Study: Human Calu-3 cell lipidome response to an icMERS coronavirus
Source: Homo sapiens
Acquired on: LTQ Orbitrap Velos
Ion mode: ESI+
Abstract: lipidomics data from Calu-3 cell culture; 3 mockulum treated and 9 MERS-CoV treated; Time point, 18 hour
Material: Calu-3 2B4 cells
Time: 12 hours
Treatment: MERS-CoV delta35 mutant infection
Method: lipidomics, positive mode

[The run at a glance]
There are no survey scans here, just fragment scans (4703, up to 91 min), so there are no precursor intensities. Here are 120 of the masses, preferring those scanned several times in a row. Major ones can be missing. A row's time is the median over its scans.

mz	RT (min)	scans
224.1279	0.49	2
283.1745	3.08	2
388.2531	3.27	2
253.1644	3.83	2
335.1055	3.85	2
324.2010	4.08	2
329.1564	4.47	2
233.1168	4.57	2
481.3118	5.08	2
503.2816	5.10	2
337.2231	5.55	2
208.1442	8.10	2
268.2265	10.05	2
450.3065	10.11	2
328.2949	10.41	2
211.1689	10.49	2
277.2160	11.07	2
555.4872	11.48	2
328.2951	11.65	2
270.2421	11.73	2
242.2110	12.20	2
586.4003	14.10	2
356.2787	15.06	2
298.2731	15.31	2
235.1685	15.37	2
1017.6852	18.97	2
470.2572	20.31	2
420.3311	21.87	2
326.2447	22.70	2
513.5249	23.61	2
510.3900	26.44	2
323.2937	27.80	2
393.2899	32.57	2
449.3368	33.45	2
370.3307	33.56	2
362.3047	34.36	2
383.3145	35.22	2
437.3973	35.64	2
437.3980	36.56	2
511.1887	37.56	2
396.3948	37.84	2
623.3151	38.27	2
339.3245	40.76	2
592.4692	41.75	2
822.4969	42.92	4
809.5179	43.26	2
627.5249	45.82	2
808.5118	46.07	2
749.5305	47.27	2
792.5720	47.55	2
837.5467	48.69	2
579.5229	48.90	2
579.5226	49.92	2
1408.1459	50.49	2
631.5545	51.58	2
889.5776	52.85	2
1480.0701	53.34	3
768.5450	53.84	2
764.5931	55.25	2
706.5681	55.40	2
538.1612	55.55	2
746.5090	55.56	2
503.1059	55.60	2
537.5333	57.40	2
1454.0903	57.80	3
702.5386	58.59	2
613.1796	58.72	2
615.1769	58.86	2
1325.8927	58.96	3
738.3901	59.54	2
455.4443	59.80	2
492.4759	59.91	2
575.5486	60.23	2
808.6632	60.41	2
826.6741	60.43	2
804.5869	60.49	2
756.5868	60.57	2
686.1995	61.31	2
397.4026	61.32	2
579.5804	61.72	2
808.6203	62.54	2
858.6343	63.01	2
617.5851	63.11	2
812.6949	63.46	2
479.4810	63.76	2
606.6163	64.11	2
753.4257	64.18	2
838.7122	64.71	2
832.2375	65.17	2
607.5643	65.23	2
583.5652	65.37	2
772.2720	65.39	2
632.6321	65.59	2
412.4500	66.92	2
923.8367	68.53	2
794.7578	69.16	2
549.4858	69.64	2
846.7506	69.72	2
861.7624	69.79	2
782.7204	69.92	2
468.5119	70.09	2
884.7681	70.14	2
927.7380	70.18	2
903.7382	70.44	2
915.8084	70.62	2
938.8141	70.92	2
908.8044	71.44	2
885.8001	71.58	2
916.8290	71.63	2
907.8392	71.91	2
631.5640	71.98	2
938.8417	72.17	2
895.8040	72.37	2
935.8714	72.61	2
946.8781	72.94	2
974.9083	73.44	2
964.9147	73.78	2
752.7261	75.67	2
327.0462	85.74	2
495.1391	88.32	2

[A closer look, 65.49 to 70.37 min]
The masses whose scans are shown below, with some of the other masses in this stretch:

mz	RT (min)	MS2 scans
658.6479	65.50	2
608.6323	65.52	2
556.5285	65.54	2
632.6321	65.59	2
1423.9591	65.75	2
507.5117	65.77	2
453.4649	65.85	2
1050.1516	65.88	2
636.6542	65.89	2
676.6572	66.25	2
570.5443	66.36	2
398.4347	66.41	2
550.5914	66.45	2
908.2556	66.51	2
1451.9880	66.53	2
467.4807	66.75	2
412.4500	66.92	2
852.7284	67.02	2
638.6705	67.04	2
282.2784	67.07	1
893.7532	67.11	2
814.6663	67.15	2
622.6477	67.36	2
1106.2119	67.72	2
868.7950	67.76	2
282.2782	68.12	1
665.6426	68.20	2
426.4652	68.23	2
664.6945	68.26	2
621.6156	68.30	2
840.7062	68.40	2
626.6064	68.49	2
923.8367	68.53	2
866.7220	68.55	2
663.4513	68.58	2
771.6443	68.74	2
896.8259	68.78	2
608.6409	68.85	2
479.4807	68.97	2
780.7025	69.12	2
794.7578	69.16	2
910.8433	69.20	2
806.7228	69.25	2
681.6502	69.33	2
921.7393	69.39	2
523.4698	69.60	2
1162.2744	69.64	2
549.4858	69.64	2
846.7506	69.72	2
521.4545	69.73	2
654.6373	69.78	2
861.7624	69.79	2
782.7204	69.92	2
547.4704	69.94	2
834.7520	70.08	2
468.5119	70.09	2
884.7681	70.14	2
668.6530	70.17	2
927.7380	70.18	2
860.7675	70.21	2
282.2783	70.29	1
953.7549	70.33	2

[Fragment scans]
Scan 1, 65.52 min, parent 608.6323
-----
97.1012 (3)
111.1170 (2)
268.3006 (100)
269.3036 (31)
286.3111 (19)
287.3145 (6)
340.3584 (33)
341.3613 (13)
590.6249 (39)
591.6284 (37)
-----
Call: C40H82NO2+; most likely C40H81NO2 as [M+H]+. No structure assigned. Estimated probability 0.98.
Peak formulas, by exact mass: m/z 590.6249 C40H80NO+ (H2O lost) | m/z 340.3584 C22H46NO+ | m/z 286.3111 C18H40NO+ | m/z 268.3006 C18H38N+
Ranked candidates for C40H81NO2 [M+H]+: N-[(2S,3R)-3-hydroxyoctadecan-2-yl]docosanamide, CCCCCCCCCCCCCCCCCCCCCC(=O)NC(C)C(O)CCCCCCCCCCCCCCC: 0.22 | CCCCCCCCCCCCCCCCCCCCCC(=O)NC(CO)CCCCCCCCCCCCCCCC (in silico): 0.03 | other: 0.75

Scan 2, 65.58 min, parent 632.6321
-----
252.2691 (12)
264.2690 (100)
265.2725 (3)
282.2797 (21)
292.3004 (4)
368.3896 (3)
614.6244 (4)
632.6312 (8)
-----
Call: Fragments are those of a ceramide. Mass fits Cer 18:1;O2/24:0, C42H83NO3, as [M+H-H2O]+.
Peak formulas, by exact mass: m/z 632.6312 C42H82NO2+ (precursor) | m/z 282.2797 C18H36NO+ | m/z 264.2690 C18H34N+ | m/z 252.2691 C17H34N+

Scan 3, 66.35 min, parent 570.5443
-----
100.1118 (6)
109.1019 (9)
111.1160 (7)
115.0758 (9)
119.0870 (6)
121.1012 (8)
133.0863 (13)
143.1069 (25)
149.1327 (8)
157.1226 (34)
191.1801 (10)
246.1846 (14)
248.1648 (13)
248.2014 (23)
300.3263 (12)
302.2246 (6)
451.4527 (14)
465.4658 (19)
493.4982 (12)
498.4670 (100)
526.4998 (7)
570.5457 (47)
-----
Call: Best ion formula, uncertain: C35H72NO4+. Estimated probability 0.69.
Peak formulas, by exact mass: m/z 570.5457 C35H72NO4+ (precursor) | m/z 493.4982 C33H65O2+ (C2H7NO2 lost) | m/z 465.4658 C31H61O2+ | m/z 451.4527 C30H59O2+ | m/z 300.3263 C19H42NO+ | m/z 248.2014 C16H26NO+ | m/z 191.1801 C14H23+ | m/z 157.1226 C9H17O2+ | m/z 149.1327 C11H17+ | m/z 143.1069 C8H15O2+ | m/z 121.1012 C9H13+ | m/z 115.0758 C6H11O2+ | m/z 111.1160 C8H15+ | m/z 109.1019 C8H13+

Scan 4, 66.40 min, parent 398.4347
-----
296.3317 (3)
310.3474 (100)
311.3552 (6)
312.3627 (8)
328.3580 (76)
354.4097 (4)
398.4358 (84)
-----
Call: The ion is C26H56NO+. Estimated probability 0.99.
Peak formulas, by exact mass: m/z 398.4358 C26H56NO+ (precursor) | m/z 328.3580 C21H46NO+ (C5H10 lost) | m/z 312.3627 C21H46N+ (C5H10O lost) | m/z 310.3474 C21H44N+ (C5H12O lost)

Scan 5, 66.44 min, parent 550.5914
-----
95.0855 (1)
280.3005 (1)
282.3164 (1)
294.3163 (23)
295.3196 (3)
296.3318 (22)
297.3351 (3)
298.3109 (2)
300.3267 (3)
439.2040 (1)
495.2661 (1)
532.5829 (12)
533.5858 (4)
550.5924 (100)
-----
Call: The ion is C37H76NO+. Estimated probability 0.95.
Peak formulas, by exact mass: m/z 550.5924 C37H76NO+ (precursor) | m/z 532.5829 C37H74N+ (H2O lost) | m/z 300.3267 C19H42NO+ | m/z 298.3109 C19H40NO+ | m/z 296.3318 C20H42N+ | m/z 294.3163 C20H40N+ | m/z 282.3164 C19H40N+

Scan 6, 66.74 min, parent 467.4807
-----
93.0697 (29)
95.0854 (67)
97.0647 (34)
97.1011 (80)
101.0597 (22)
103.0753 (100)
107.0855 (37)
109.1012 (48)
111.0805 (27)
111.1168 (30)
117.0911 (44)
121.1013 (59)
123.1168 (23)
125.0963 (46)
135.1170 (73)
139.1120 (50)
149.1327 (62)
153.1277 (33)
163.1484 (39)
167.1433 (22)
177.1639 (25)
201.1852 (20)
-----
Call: Best ion formula, uncertain: C31H63O2+. Estimated probability 0.76. Likely class: Fatty Acyls.
Peak formulas, by exact mass: m/z 201.1852 C12H25O2+ | m/z 177.1639 C13H21+ | m/z 167.1433 C11H19O+ | m/z 163.1484 C12H19+ | m/z 153.1277 C10H17O+ | m/z 149.1327 C11H17+ | m/z 139.1120 C9H15O+ | m/z 135.1170 C10H15+ | m/z 125.0963 C8H13O+ | m/z 123.1168 C9H15+ | m/z 121.1013 C9H13+ | m/z 117.0911 C6H13O2+ | m/z 111.1168 C8H15+ | m/z 111.0805 C7H11O+ | m/z 109.1012 C8H13+ | m/z 107.0855 C8H11+ | m/z 103.0753 C5H11O2+ | m/z 101.0597 C5H9O2+ | m/z 97.1011 C7H13+ | m/z 97.0647 C6H9O+ | m/z 95.0854 C7H11+ | m/z 93.0697 C7H9+

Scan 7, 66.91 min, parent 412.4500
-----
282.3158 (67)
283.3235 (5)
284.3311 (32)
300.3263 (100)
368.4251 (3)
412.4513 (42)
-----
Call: C27H58NO+; most likely C27H58NO as [M]+. No structure assigned. Estimated probability 0.92. Likely class: Organonitrogen compounds.
Peak formulas, by exact mass: m/z 412.4513 C27H58NO+ (precursor) | m/z 300.3263 C19H42NO+ | m/z 284.3311 C19H42N+ | m/z 282.3158 C19H40N+

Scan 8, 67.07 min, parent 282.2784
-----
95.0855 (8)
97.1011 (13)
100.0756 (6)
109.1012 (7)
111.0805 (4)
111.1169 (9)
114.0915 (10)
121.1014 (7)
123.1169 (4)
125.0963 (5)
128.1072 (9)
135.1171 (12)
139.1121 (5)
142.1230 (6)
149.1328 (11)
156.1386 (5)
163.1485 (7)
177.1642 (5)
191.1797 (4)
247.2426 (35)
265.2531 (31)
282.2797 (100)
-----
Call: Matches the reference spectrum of FA 18:1 amide: C18H35NO, ion [M+H]+.
Peak formulas, by exact mass: m/z 282.2797 C18H36NO+ (precursor) | m/z 265.2531 C18H33O+ (NH3 lost) | m/z 247.2426 C18H31+ (H2O + NH3 lost) | m/z 156.1386 C9H18NO+ | m/z 149.1328 C11H17+ | m/z 142.1230 C8H16NO+ | m/z 139.1121 C9H15O+ | m/z 135.1171 C10H15+ | m/z 128.1072 C7H14NO+ | m/z 125.0963 C8H13O+ | m/z 123.1169 C9H15+ | m/z 121.1014 C9H13+ | m/z 114.0915 C6H12NO+ | m/z 111.1169 C8H15+ | m/z 111.0805 C7H11O+ | m/z 109.1012 C8H13+ | m/z 100.0756 C5H10NO+ | m/z 97.1011 C7H13+ | m/z 95.0855 C7H11+

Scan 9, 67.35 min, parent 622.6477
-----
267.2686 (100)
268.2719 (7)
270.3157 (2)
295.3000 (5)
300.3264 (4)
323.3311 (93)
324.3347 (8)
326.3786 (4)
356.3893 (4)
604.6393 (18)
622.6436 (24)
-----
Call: Best ion formula, uncertain: C41H84NO2+. Estimated probability 0.86.
Peak formulas, by exact mass: m/z 622.6436 C41H84NO2+ (precursor) | m/z 604.6393 C41H82NO+ (H2O lost) | m/z 356.3893 C23H50NO+ | m/z 326.3786 C22H48N+ | m/z 323.3311 C22H43O+ | m/z 295.3000 C20H39O+ | m/z 267.2686 C18H35O+

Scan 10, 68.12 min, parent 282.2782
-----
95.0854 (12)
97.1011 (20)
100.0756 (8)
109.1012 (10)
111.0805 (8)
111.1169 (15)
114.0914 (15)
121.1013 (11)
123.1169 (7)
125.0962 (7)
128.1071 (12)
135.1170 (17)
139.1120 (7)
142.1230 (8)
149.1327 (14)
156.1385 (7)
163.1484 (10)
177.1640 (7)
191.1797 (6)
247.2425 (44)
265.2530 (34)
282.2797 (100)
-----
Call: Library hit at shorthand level: FA 18:1 amide | C18H35NO | [M+H]+. Double-bond position and branching are not determined.
Peak formulas, by exact mass: m/z 282.2797 C18H36NO+ (precursor) | m/z 265.2530 C18H33O+ (NH3 lost) | m/z 247.2425 C18H31+ (H2O + NH3 lost) | m/z 156.1385 C9H18NO+ | m/z 149.1327 C11H17+ | m/z 142.1230 C8H16NO+ | m/z 139.1120 C9H15O+ | m/z 135.1170 C10H15+ | m/z 128.1071 C7H14NO+ | m/z 125.0962 C8H13O+ | m/z 123.1169 C9H15+ | m/z 121.1013 C9H13+ | m/z 114.0914 C6H12NO+ | m/z 111.1169 C8H15+ | m/z 111.0805 C7H11O+ | m/z 109.1012 C8H13+ | m/z 100.0756 C5H10NO+ | m/z 97.1011 C7H13+ | m/z 95.0854 C7H11+

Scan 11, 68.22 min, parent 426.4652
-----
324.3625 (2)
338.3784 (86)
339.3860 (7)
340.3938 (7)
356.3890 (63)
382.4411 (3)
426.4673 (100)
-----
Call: The ion is C28H60NO+. Estimated probability 0.98. Likely class: Organonitrogen compounds.
Peak formulas, by exact mass: m/z 426.4673 C28H60NO+ (precursor) | m/z 356.3890 C23H50NO+ (C5H10 lost) | m/z 340.3938 C23H50N+ (C5H10O lost) | m/z 338.3784 C23H48N+ (C5H12O lost)

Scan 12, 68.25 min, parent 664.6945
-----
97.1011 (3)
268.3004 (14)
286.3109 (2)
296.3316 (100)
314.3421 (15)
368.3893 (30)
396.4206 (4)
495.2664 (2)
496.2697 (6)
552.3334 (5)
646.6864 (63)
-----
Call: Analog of Cer 44:0;O2; mass difference -15.9949, -O. (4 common, 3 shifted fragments) Likely C44H89NO2, observed as [M+H]+. The link is tentative.
Peak formulas, by exact mass: m/z 646.6864 C44H88NO+ (H2O lost) | m/z 368.3893 C24H50NO+ | m/z 314.3421 C20H44NO+ | m/z 296.3316 C20H42N+ | m/z 268.3004 C18H38N+

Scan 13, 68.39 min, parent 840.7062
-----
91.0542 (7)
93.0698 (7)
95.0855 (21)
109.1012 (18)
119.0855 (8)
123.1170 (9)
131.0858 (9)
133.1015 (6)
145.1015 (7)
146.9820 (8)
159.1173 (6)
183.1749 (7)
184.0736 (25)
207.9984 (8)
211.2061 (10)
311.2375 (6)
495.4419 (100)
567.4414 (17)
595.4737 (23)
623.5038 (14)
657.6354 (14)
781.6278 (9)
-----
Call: Level 3: TG 50:6 | C53H90O6 | [M+NH4]+.
Peak formulas, by exact mass: m/z 657.6354 C48H81+ | m/z 623.5038 C41H67O4+ | m/z 595.4737 C39H63O4+ | m/z 567.4414 C37H59O4+ | m/z 495.4419 C31H59O4+ | m/z 311.2375 C22H31O+ | m/z 211.2061 C14H27O+ | m/z 183.1749 C12H23O+ | m/z 159.1173 C12H15+ | m/z 145.1015 C11H13+ | m/z 133.1015 C10H13+ | m/z 131.0858 C10H11+ | m/z 123.1170 C9H15+ | m/z 119.0855 C9H11+ | m/z 109.1012 C8H13+ | m/z 95.0855 C7H11+ | m/z 93.0698 C7H9+ | m/z 91.0542 C7H7+

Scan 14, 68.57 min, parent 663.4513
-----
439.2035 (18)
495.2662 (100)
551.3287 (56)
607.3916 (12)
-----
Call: [M+H]+, C42H63O4P, c1(C(C)(C)C)cc(C(C)(C)C)ccc1OP(=O)(Oc1ccc(C(C)(C)C)cc1C(C)(C)C)Oc1ccc(C(C)(C)C)cc1C(C)(C)C, Tris(2,4-di-tert-butylphenyl)phosphate [level 2]. Class: Organic acids and derivatives > Organic phosphoric acids and derivatives.
Peak formulas, by exact mass: m/z 607.3916 C38H56O4P+ (C4H8 lost) | m/z 551.3287 C34H48O4P+ | m/z 495.2662 C30H40O4P+ | m/z 439.2035 C26H32O4P+

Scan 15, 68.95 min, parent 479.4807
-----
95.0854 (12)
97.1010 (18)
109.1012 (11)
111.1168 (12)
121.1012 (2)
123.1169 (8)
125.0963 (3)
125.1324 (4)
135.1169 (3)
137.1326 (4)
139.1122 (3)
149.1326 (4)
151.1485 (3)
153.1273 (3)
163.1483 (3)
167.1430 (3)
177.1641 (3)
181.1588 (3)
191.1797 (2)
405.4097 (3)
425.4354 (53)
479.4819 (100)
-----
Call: Best ion formula, uncertain: C32H63O2+. Estimated probability 0.58.
Peak formulas, by exact mass: m/z 479.4819 C32H63O2+ (precursor) | m/z 425.4354 C28H57O2+ (C4H6 lost) | m/z 405.4097 C28H53O+ (C4H10O lost) | m/z 191.1797 C14H23+ | m/z 181.1588 C12H21O+ | m/z 177.1641 C13H21+ | m/z 167.1430 C11H19O+ | m/z 163.1483 C12H19+ | m/z 153.1273 C10H17O+ | m/z 151.1485 C11H19+ | m/z 149.1326 C11H17+ | m/z 139.1122 C9H15O+ | m/z 137.1326 C10H17+ | m/z 135.1169 C10H15+ | m/z 125.1324 C9H17+ | m/z 125.0963 C8H13O+ | m/z 123.1169 C9H15+ | m/z 121.1012 C9H13+ | m/z 111.1168 C8H15+ | m/z 109.1012 C8H13+ | m/z 97.1010 C7H13+ | m/z 95.0854 C7H11+

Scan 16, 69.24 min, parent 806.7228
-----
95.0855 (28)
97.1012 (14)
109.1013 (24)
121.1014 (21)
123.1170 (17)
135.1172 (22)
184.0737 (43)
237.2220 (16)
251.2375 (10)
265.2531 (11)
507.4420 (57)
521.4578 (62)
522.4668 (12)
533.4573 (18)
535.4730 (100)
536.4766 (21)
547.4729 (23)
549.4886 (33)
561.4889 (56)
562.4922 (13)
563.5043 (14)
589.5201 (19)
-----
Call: triacylglycerol; TG 47:2; C50H92O6; [M+NH4]+.
Peak formulas, by exact mass: m/z 589.5201 C38H69O4+ | m/z 563.5043 C36H67O4+ | m/z 561.4889 C36H65O4+ | m/z 549.4886 C35H65O4+ | m/z 547.4729 C35H63O4+ | m/z 535.4730 C34H63O4+ | m/z 533.4573 C34H61O4+ | m/z 521.4578 C33H61O4+ | m/z 507.4420 C32H59O4+ | m/z 265.2531 C18H33O+ | m/z 251.2375 C17H31O+ | m/z 237.2220 C16H29O+ | m/z 135.1172 C10H15+ | m/z 123.1170 C9H15+ | m/z 121.1014 C9H13+ | m/z 109.1013 C8H13+ | m/z 97.1012 C7H13+ | m/z 95.0855 C7H11+

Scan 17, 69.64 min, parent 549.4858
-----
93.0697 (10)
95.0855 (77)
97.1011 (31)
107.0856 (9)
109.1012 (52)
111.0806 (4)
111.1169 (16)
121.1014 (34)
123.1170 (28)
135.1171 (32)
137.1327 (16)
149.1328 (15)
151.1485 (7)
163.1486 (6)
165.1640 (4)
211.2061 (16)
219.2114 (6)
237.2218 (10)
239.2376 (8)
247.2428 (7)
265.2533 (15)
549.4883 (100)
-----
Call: The ion is C35H65O4+. Estimated probability 0.99. Likely class: Glycerolipids.
Peak formulas, by exact mass: m/z 549.4883 C35H65O4+ (precursor) | m/z 265.2533 C18H33O+ | m/z 247.2428 C18H31+ | m/z 239.2376 C16H31O+ | m/z 237.2218 C16H29O+ | m/z 219.2114 C16H27+ | m/z 211.2061 C14H27O+ | m/z 165.1640 C12H21+ | m/z 163.1486 C12H19+ | m/z 151.1485 C11H19+ | m/z 149.1328 C11H17+ | m/z 137.1327 C10H17+ | m/z 135.1171 C10H15+ | m/z 123.1170 C9H15+ | m/z 121.1014 C9H13+ | m/z 111.1169 C8H15+ | m/z 111.0806 C7H11O+ | m/z 109.1012 C8H13+ | m/z 107.0856 C8H11+ | m/z 97.1011 C7H13+ | m/z 95.0855 C7H11+ | m/z 93.0697 C7H9+

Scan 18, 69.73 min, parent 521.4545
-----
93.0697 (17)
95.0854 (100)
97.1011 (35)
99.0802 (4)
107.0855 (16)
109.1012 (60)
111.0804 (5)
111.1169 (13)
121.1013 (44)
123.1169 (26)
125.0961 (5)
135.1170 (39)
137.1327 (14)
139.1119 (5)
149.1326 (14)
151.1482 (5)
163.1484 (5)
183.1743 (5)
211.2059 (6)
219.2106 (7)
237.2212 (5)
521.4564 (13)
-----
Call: The ion is C33H61O4+. Estimated probability 1.00. Likely class: Glycerolipids.
Peak formulas, by exact mass: m/z 521.4564 C33H61O4+ (precursor) | m/z 237.2212 C16H29O+ | m/z 219.2106 C16H27+ | m/z 211.2059 C14H27O+ | m/z 183.1743 C12H23O+ | m/z 163.1484 C12H19+ | m/z 151.1482 C11H19+ | m/z 149.1326 C11H17+ | m/z 139.1119 C9H15O+ | m/z 137.1327 C10H17+ | m/z 135.1170 C10H15+ | m/z 125.0961 C8H13O+ | m/z 123.1169 C9H15+ | m/z 121.1013 C9H13+ | m/z 111.1169 C8H15+ | m/z 111.0804 C7H11O+ | m/z 109.1012 C8H13+ | m/z 107.0855 C8H11+ | m/z 97.1011 C7H13+ | m/z 95.0854 C7H11+ | m/z 93.0697 C7H9+

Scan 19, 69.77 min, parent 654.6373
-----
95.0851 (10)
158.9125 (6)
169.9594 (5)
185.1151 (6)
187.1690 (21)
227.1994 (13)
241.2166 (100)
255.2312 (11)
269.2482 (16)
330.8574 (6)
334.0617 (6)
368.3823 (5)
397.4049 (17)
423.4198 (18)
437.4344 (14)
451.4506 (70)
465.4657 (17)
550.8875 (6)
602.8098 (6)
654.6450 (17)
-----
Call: Best ion formula, uncertain: C41H84NO4+. Estimated probability 0.83.
Peak formulas, by exact mass: m/z 654.6450 C41H84NO4+ (precursor) | m/z 465.4657 C31H61O2+ | m/z 451.4506 C30H59O2+ | m/z 437.4344 C29H57O2+ | m/z 423.4198 C28H55O2+ | m/z 397.4049 C26H53O2+ | m/z 269.2482 C17H33O2+ | m/z 255.2312 C16H31O2+ | m/z 241.2166 C15H29O2+ | m/z 187.1690 C11H23O2+ | m/z 95.0851 C7H11+

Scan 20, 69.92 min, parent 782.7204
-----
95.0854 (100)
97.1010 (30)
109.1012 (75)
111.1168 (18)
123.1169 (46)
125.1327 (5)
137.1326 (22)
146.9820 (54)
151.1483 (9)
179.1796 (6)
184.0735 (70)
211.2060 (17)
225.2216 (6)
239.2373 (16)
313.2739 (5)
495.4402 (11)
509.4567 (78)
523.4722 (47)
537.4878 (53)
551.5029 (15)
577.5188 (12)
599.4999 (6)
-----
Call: Level 3: TG 45:0 | C48H92O6 | [M+NH4]+.
Peak formulas, by exact mass: m/z 551.5029 C35H67O4+ | m/z 537.4878 C34H65O4+ | m/z 523.4722 C33H63O4+ | m/z 509.4567 C32H61O4+ | m/z 495.4402 C31H59O4+ | m/z 313.2739 C19H37O3+ | m/z 239.2373 C16H31O+ | m/z 225.2216 C15H29O+ | m/z 211.2060 C14H27O+ | m/z 179.1796 C13H23+ | m/z 151.1483 C11H19+ | m/z 137.1326 C10H17+ | m/z 125.1327 C9H17+ | m/z 123.1169 C9H15+ | m/z 111.1168 C8H15+ | m/z 109.1012 C8H13+ | m/z 97.1010 C7H13+ | m/z 95.0854 C7H11+

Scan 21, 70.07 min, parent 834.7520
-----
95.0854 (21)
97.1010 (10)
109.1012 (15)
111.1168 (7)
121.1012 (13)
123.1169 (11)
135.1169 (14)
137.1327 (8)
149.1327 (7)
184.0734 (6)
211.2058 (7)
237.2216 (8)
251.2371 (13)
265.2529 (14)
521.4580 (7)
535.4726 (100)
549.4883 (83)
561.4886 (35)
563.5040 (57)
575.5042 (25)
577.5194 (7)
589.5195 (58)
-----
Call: Lipid: TG 49:2 (C52H96O6, [M+NH4]+). Only the total of carbons and double bonds is known.
Peak formulas, by exact mass: m/z 589.5195 C38H69O4+ | m/z 577.5194 C37H69O4+ | m/z 575.5042 C37H67O4+ | m/z 563.5040 C36H67O4+ | m/z 561.4886 C36H65O4+ | m/z 549.4883 C35H65O4+ | m/z 535.4726 C34H63O4+ | m/z 521.4580 C33H61O4+ | m/z 265.2529 C18H33O+ | m/z 251.2371 C17H31O+ | m/z 237.2216 C16H29O+ | m/z 211.2058 C14H27O+ | m/z 149.1327 C11H17+ | m/z 137.1327 C10H17+ | m/z 135.1169 C10H15+ | m/z 123.1169 C9H15+ | m/z 121.1012 C9H13+ | m/z 111.1168 C8H15+ | m/z 109.1012 C8H13+ | m/z 97.1010 C7H13+ | m/z 95.0854 C7H11+

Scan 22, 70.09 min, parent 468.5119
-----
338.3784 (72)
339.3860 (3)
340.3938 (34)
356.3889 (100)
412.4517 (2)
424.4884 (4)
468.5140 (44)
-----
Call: C31H66NO+; most likely C31H66NO as [M]+. No structure assigned. Estimated probability 0.85.
Peak formulas, by exact mass: m/z 468.5140 C31H66NO+ (precursor) | m/z 356.3889 C23H50NO+ | m/z 340.3938 C23H50N+ | m/z 338.3784 C23H48N+

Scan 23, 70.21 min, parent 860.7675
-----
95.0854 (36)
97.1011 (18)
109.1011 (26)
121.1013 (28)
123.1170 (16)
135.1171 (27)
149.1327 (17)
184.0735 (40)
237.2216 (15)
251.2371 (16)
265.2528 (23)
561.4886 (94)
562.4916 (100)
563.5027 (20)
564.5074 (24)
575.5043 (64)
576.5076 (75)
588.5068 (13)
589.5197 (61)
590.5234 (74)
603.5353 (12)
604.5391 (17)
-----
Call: triacylglycerol; TG 51:3; C54H98O6; [M+NH4]+. Only the total of carbons and double bonds is known.
Peak formulas, by exact mass: m/z 603.5353 C39H71O4+ | m/z 589.5197 C38H69O4+ | m/z 575.5043 C37H67O4+ | m/z 563.5027 C36H67O4+ | m/z 561.4886 C36H65O4+ | m/z 265.2528 C18H33O+ | m/z 251.2371 C17H31O+ | m/z 237.2216 C16H29O+ | m/z 149.1327 C11H17+ | m/z 135.1171 C10H15+ | m/z 123.1170 C9H15+ | m/z 121.1013 C9H13+ | m/z 109.1011 C8H13+ | m/z 97.1011 C7H13+ | m/z 95.0854 C7H11+

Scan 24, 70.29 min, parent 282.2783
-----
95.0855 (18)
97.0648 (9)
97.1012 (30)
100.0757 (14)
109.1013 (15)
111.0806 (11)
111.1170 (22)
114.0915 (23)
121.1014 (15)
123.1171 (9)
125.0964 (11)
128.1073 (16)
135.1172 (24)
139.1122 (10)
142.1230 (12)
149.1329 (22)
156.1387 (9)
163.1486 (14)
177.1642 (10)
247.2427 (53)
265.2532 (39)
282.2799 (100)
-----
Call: [M+H]+ of FA 18:1 amide, C18H35NO; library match, given at the level the spectrum supports. The chain is known only by its carbons and double bonds.
Peak formulas, by exact mass: m/z 282.2799 C18H36NO+ (precursor) | m/z 265.2532 C18H33O+ (NH3 lost) | m/z 247.2427 C18H31+ (H2O + NH3 lost) | m/z 156.1387 C9H18NO+ | m/z 149.1329 C11H17+ | m/z 142.1230 C8H16NO+ | m/z 139.1122 C9H15O+ | m/z 135.1172 C10H15+ | m/z 128.1073 C7H14NO+ | m/z 125.0964 C8H13O+ | m/z 123.1171 C9H15+ | m/z 121.1014 C9H13+ | m/z 114.0915 C6H12NO+ | m/z 111.1170 C8H15+ | m/z 111.0806 C7H11O+ | m/z 109.1013 C8H13+ | m/z 100.0757 C5H10NO+ | m/z 97.1012 C7H13+ | m/z 97.0648 C6H9O+ | m/z 95.0855 C7H11+

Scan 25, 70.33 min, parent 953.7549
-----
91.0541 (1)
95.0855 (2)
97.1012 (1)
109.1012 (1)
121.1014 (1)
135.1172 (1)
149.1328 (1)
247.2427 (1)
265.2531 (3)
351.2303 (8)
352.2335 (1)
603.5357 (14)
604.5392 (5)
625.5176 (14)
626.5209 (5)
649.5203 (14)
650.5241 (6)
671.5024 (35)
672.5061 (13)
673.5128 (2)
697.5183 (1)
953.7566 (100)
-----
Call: Best ion formula, uncertain: C61H102NaO6+.
Peak formulas, by exact mass: m/z 953.7566 C61H102NaO6+ (precursor) | m/z 649.5203 C43H69O4+ | m/z 351.2303 C22H32NaO2+ | m/z 265.2531 C18H33O+ | m/z 135.1172 C10H15+ | m/z 109.1012 C8H13+ | m/z 95.0855 C7H11+

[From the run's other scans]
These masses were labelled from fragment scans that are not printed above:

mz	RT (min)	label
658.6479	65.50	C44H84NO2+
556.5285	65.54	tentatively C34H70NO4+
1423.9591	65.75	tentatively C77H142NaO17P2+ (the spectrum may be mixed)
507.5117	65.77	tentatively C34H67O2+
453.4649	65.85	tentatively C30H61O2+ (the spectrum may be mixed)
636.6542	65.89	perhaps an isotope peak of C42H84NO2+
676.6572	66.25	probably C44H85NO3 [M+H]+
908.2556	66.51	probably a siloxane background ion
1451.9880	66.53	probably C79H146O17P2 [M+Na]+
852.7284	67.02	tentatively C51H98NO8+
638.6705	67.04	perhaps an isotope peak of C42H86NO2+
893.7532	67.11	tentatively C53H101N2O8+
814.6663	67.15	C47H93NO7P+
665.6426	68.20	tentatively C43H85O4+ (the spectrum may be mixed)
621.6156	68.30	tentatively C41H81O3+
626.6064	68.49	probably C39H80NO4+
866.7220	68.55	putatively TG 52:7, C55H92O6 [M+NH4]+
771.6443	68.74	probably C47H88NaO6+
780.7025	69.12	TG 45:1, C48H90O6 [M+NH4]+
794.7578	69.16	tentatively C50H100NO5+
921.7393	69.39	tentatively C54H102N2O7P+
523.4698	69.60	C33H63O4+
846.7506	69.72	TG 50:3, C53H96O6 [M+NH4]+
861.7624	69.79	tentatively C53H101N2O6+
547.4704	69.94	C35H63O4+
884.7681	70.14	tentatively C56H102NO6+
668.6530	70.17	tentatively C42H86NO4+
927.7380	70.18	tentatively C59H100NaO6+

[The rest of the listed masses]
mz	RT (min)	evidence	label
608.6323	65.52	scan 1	probably C40H81NO2 [M+H]+
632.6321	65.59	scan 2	Cer 18:1;O2/24:0, C42H83NO3 [M+H-H2O]+
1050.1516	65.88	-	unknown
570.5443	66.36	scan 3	tentatively C35H72NO4+
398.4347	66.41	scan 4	C26H56NO+
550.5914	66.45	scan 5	C37H76NO+
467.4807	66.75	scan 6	tentatively C31H63O2+
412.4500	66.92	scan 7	probably C27H58NO [M]+
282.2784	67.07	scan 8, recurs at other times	putatively FA 18:1 amide, C18H35NO [M+H]+, usually a lab contaminant (perhaps background, or a peak's tail)
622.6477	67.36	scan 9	tentatively C41H84NO2+
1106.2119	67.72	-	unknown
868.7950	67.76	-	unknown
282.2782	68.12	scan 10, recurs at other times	putatively FA 18:1 amide, C18H35NO [M+H]+, usually a lab contaminant (perhaps background, or a peak's tail)
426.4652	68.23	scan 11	C28H60NO+
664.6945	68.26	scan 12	probably C44H89NO2 [M+H]+
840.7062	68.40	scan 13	TG 50:6, C53H90O6 [M+NH4]+
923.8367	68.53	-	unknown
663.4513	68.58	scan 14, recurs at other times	putatively Tris(2,4-di-tert-butylphenyl)phosphate, C42H63O4P [M+H]+, usually a lab contaminant (perhaps background, or a peak's tail)
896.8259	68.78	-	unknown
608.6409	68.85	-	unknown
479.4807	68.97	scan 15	tentatively C32H63O2+
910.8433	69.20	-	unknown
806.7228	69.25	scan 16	TG 47:2, C50H92O6 [M+NH4]+
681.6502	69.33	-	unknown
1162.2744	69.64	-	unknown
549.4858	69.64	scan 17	C35H65O4+
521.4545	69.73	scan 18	C33H61O4+
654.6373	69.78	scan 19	tentatively C41H84NO4+
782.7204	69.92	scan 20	TG 45:0, C48H92O6 [M+NH4]+
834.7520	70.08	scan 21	TG 49:2, C52H96O6 [M+NH4]+
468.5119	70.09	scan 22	probably C31H66NO [M]+
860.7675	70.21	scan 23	TG 51:3, C54H98O6 [M+NH4]+
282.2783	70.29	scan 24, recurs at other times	putatively FA 18:1 amide, C18H35NO [M+H]+, usually a lab contaminant (perhaps background, or a peak's tail)
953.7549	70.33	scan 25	tentatively C61H102NaO6+